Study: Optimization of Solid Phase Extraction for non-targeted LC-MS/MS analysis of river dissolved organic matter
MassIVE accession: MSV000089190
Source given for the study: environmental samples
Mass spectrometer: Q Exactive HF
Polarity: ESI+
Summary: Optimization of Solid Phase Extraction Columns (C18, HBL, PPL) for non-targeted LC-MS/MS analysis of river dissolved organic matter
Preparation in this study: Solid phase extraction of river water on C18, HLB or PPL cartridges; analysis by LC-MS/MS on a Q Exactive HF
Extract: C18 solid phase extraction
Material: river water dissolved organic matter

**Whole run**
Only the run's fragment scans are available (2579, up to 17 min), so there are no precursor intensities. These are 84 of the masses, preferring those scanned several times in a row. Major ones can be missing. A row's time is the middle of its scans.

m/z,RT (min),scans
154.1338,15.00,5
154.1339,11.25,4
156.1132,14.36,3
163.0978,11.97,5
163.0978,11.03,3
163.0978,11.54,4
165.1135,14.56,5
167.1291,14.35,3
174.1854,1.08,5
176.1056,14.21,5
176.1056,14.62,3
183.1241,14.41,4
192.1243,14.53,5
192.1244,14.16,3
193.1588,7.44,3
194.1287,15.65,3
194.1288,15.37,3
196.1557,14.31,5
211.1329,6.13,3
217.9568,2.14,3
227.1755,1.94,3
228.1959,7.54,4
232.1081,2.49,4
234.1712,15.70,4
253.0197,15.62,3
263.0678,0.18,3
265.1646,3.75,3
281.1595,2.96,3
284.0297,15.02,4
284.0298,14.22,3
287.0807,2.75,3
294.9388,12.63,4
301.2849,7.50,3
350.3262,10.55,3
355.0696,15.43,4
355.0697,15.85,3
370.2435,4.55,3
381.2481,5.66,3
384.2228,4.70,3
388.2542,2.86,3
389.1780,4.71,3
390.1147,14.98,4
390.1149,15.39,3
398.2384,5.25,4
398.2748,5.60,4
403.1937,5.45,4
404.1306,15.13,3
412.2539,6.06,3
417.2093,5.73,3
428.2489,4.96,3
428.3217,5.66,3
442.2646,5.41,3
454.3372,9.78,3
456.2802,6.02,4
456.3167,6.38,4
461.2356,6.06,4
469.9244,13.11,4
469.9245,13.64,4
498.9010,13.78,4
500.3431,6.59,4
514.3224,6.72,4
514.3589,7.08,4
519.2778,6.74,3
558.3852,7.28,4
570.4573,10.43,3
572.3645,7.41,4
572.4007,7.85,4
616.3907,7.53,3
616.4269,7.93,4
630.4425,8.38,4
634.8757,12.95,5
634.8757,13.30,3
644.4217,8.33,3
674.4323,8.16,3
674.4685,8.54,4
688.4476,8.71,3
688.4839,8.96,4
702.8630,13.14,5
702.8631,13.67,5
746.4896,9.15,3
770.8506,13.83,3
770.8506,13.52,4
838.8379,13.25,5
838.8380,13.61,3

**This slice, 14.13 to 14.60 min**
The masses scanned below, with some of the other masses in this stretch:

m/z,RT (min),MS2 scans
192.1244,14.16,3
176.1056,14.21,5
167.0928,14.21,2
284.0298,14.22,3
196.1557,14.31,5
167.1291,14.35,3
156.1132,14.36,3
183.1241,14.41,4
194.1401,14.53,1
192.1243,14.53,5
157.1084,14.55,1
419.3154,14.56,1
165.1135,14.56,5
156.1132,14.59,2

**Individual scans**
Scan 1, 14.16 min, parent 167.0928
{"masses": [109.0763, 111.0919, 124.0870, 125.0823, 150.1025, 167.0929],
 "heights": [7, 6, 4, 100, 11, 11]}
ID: Composition C7H11N4O+; not identified further. (p = 0.98). Class: Organonitrogen compounds.
Annotated peaks: 167.0929 C7H11N4O+ precursor | 125.0823 C5H9N4+ loss of C2H2O | 124.0870 C6H10N3+ loss of HNCO | 111.0919 C6H11N2+ loss of CN2O | 109.0763 C6H9N2+ loss of CH2N2O

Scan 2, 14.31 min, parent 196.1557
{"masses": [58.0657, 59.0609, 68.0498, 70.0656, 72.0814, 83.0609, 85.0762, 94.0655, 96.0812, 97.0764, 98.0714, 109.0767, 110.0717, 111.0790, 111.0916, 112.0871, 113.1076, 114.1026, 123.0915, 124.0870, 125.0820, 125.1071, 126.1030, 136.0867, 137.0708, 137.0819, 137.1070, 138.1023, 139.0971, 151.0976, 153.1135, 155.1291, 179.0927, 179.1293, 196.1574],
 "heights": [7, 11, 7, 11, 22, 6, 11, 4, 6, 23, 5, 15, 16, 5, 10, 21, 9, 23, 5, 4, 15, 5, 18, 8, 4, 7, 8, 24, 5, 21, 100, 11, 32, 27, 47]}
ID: Composition C9H18N5+; not identified further. (p = 0.98).
Annotated peaks: 196.1574 C9H18N5+ precursor | 179.1293 C9H15N4+ loss of NH3 | 155.1291 C7H15N4+ loss of C2H3N | 153.1135 C7H13N4+ loss of C2H5N | 151.0976 C7H11N4+ loss of C2H7N | 139.0971 C6H11N4+ loss of C3H7N | 138.1023 C7H12N3+ loss of C2H6N2 | 137.1070 C8H13N2+ loss of CH5N3 | 137.0819 C6H9N4+ loss of C3H9N | 136.0867 C7H10N3+ loss of C2H8N2 | 126.1030 C6H12N3+ loss of C3H6N2 | 125.1071 C7H13N2+ loss of C2H5N3 | 125.0820 C5H9N4+ loss of C4H9N | 124.0870 C6H10N3+ loss of C3H8N2 | 123.0915 C7H11N2+ loss of C2H7N3 | 114.1026 C5H12N3+ loss of C4H6N2 | 113.1076 C6H13N2+ loss of C3H5N3 | 112.0871 C5H10N3+ loss of C4H8N2 | 111.0916 C6H11N2+ loss of C3H7N3 | 110.0717 C5H8N3+ loss of C4H10N2 | 109.0767 C6H9N2+ loss of C3H9N3 | 98.0714 C4H8N3+ loss of C5H10N2 | 97.0764 C5H9N2+ loss of C4H9N3 | 96.0812 C6H10N+ | 94.0655 C6H8N+ | 85.0762 C4H9N2+ | 83.0609 C4H7N2+ | 72.0814 C4H10N+ | 70.0656 C4H8N+ | 68.0498 C4H6N+ | 59.0609 C2H7N2+ | 58.0657 C3H8N+

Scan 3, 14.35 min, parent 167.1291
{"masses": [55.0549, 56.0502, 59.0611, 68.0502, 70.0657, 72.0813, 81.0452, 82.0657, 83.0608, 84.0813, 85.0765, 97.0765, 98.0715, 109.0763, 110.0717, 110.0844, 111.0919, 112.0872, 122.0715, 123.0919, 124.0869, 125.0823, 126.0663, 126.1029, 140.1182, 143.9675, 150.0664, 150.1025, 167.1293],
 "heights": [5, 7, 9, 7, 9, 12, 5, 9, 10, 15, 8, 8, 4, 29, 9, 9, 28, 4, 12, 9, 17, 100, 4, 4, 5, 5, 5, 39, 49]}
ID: C8H15N4+; most likely C8H14N4 as [M+H]+. No structure assigned. (p = 0.86).
Annotated peaks: 167.1293 C8H15N4+ precursor | 150.1025 C8H12N3+ loss of NH3 | 140.1182 C7H14N3+ loss of HCN | 126.1029 C6H12N3+ loss of C2H3N | 125.0823 C5H9N4+ loss of C3H6 | 124.0869 C6H10N3+ loss of C2H5N | 123.0919 C7H11N2+ loss of CH4N2 | 122.0715 C6H8N3+ loss of C2H7N | 112.0872 C5H10N3+ loss of C3H5N | 111.0919 C6H11N2+ loss of C2H4N2 | 110.0717 C5H8N3+ loss of C3H7N | 109.0763 C6H9N2+ loss of C2H6N2 | 98.0715 C4H8N3+ loss of C4H7N | 97.0765 C5H9N2+ loss of C3H6N2 | 85.0765 C4H9N2+ loss of C4H6N2 | 84.0813 C5H10N+ loss of C3H5N3 | 83.0608 C4H7N2+ loss of C4H8N2 | 82.0657 C5H8N+ loss of C3H7N3 | 81.0452 C4H5N2+ loss of C4H10N2 | 72.0813 C4H10N+ loss of C4H5N3 | 70.0657 C4H8N+ loss of C4H7N3 | 68.0502 C4H6N+ loss of C4H9N3 | 59.0611 C2H7N2+ | 56.0502 C3H6N+ | 55.0549 C4H7+

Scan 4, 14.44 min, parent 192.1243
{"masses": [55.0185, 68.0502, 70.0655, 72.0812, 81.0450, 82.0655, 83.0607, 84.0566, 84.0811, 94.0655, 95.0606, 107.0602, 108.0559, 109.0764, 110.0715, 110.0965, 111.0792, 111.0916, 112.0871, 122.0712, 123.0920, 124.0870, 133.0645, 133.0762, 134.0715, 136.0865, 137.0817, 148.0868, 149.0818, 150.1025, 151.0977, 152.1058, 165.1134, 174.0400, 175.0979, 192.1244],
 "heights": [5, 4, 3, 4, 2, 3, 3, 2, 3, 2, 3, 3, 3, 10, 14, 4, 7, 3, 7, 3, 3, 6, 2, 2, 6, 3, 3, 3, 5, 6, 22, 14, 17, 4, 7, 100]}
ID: Composition C9H14N5+; not identified further. (p = 1.00).
Annotated peaks: 192.1244 C9H14N5+ precursor | 175.0979 C9H11N4+ loss of NH3 | 165.1134 C8H13N4+ loss of HCN | 152.1058 C7H12N4+• | 151.0977 C7H11N4+ loss of C2H3N | 150.1025 C8H12N3+ loss of CH2N2 | 149.0818 C7H9N4+ loss of C2H5N | 148.0868 C8H10N3+ loss of CH4N2 | 137.0817 C6H9N4+ loss of C3H5N | 136.0865 C7H10N3+ loss of C2H4N2 | 134.0715 C7H8N3+ loss of C2H6N2 | 133.0762 C8H9N2+ loss of CH5N3 | 124.0870 C6H10N3+ loss of C3H4N2 | 123.0920 C7H11N2+ loss of C2H3N3 | 122.0712 C6H8N3+ loss of C3H6N2 | 112.0871 C5H10N3+ loss of C4H4N2 | 111.0916 C6H11N2+ loss of C3H3N3 | 110.0965 C7H12N+ loss of C2H2N4 | 110.0715 C5H8N3+ loss of C4H6N2 | 109.0764 C6H9N2+ loss of C3H5N3 | 108.0559 C5H6N3+ loss of C4H8N2 | 107.0602 C6H7N2+ loss of C3H7N3 | 95.0606 C5H7N2+ loss of C4H7N3 | 94.0655 C6H8N+ loss of C3H6N4 | 84.0811 C5H10N+ | 84.0566 C3H6N3+ | 83.0607 C4H7N2+ | 82.0655 C5H8N+ | 81.0450 C4H5N2+ | 72.0812 C4H10N+ | 70.0655 C4H8N+ | 68.0502 C4H6N+

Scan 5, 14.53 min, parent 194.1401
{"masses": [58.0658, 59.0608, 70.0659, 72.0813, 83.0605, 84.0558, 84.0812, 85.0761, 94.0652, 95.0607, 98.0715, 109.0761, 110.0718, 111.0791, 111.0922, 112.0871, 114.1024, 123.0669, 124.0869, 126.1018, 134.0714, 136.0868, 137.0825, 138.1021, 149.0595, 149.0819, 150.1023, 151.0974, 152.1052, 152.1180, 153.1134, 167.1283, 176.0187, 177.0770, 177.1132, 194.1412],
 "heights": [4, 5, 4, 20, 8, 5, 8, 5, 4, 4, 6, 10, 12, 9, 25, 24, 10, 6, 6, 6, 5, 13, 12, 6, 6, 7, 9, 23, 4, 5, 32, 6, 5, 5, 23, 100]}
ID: Composition C9H16N5+; not identified further. (p = 0.99).
Annotated peaks: 194.1412 C9H16N5+ precursor | 167.1283 C8H15N4+ loss of HCN | 153.1134 C7H13N4+ loss of C2H3N | 152.1180 C8H14N3+ loss of CH2N2 | 152.1052 C7H12N4+• | 151.0974 C7H11N4+ loss of C2H5N | 150.1023 C8H12N3+ loss of CH4N2 | 149.0819 C7H9N4+ loss of C2H7N | 138.1021 C7H12N3+ loss of C2H4N2 | 137.0825 C6H9N4+ loss of C3H7N | 136.0868 C7H10N3+ loss of C2H6N2 | 134.0714 C7H8N3+ loss of C2H8N2 | 126.1018 C6H12N3+ loss of C3H4N2 | 124.0869 C6H10N3+ loss of C3H6N2 | 123.0669 C5H7N4+ loss of C4H9N | 114.1024 C5H12N3+ loss of C4H4N2 | 112.0871 C5H10N3+ loss of C4H6N2 | 111.0922 C6H11N2+ loss of C3H5N3 | 110.0718 C5H8N3+ loss of C4H8N2 | 109.0761 C6H9N2+ loss of C3H7N3 | 98.0715 C4H8N3+ loss of C5H8N2 | 95.0607 C5H7N2+ loss of C4H9N3 | 94.0652 C6H8N+ | 85.0761 C4H9N2+ | 84.0812 C5H10N+ | 84.0558 C3H6N3+ | 83.0605 C4H7N2+ | 72.0813 C4H10N+ | 70.0659 C4H8N+ | 59.0608 C2H7N2+ | 58.0658 C3H8N+

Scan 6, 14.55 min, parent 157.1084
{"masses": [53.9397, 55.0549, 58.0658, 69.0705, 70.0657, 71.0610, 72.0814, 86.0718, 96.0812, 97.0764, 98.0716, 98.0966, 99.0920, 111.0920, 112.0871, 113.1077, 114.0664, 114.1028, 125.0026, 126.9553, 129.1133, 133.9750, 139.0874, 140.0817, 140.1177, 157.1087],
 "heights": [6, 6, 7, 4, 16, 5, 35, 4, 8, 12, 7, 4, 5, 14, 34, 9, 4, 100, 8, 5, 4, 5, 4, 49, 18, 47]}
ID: C6H13N4O+; most likely C6H12N4O as [M+H]+. No structure assigned. (p = 0.82).
Annotated peaks: 157.1087 C6H13N4O+ precursor | 140.0817 C6H10N3O+ loss of NH3 | 129.1133 C5H13N4+ loss of CO | 114.1028 C5H12N3+ loss of HNCO | 114.0664 C4H8N3O+ loss of C2H5N | 112.0871 C5H10N3+ loss of CH3NO | 99.0920 C5H11N2+ loss of CH2N2O | 98.0716 C4H8N3+ loss of C2H5NO | 97.0764 C5H9N2+ loss of CH4N2O | 86.0718 C3H8N3+ loss of C3H5NO | 72.0814 C4H10N+ loss of C2H3N3O | 71.0610 C3H7N2+ loss of C3H6N2O | 70.0657 C4H8N+ loss of C2H5N3O | 58.0658 C3H8N+ loss of C3H5N3O | 55.0549 C4H7+

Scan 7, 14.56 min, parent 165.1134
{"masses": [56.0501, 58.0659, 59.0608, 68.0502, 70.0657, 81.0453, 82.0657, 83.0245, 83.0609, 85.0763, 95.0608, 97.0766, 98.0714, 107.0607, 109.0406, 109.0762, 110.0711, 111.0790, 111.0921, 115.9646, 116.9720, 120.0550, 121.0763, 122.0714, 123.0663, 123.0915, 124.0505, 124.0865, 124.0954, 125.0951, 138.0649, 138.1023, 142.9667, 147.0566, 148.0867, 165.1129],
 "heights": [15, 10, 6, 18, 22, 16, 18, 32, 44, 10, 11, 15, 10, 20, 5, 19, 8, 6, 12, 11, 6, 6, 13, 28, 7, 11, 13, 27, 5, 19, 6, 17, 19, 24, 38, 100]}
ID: Composition C8H13N4+; not identified further. (p = 1.00).
Annotated peaks: 165.1129 C8H13N4+ precursor | 148.0867 C8H10N3+ loss of NH3 | 138.1023 C7H12N3+ loss of HCN | 124.0865 C6H10N3+ loss of C2H3N | 123.0915 C7H11N2+ loss of CH2N2 | 123.0663 C5H7N4+ loss of C3H6 | 122.0714 C6H8N3+ loss of C2H5N | 121.0763 C7H9N2+ loss of CH4N2 | 120.0550 C6H6N3+ loss of C2H7N | 111.0921 C6H11N2+ loss of C2H2N2 | 110.0711 C5H8N3+ loss of C3H5N | 109.0762 C6H9N2+ loss of C2H4N2 | 107.0607 C6H7N2+ loss of C2H6N2 | 98.0714 C4H8N3+ loss of C4H5N | 97.0766 C5H9N2+ loss of C3H4N2 | 95.0608 C5H7N2+ loss of C3H6N2 | 85.0763 C4H9N2+ loss of C4H4N2 | 83.0609 C4H7N2+ loss of C4H6N2 | 82.0657 C5H8N+ loss of C3H5N3 | 81.0453 C4H5N2+ loss of C4H8N2 | 70.0657 C4H8N+ loss of C4H5N3 | 68.0502 C4H6N+ loss of C4H7N3 | 59.0608 C2H7N2+ | 58.0659 C3H8N+ | 56.0501 C3H6N+

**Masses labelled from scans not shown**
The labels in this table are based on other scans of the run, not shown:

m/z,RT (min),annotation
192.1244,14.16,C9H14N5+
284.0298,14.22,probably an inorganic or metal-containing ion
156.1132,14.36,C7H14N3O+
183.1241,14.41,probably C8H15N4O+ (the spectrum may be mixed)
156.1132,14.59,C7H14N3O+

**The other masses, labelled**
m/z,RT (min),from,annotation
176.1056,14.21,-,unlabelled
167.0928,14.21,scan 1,C7H11N4O+
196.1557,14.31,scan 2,C9H18N5+
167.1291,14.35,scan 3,probably C8H14N4 [M+H]+
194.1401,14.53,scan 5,C9H16N5+
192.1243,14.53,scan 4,C9H14N5+
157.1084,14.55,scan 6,probably C6H12N4O [M+H]+
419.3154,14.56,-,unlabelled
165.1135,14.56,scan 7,C8H13N4+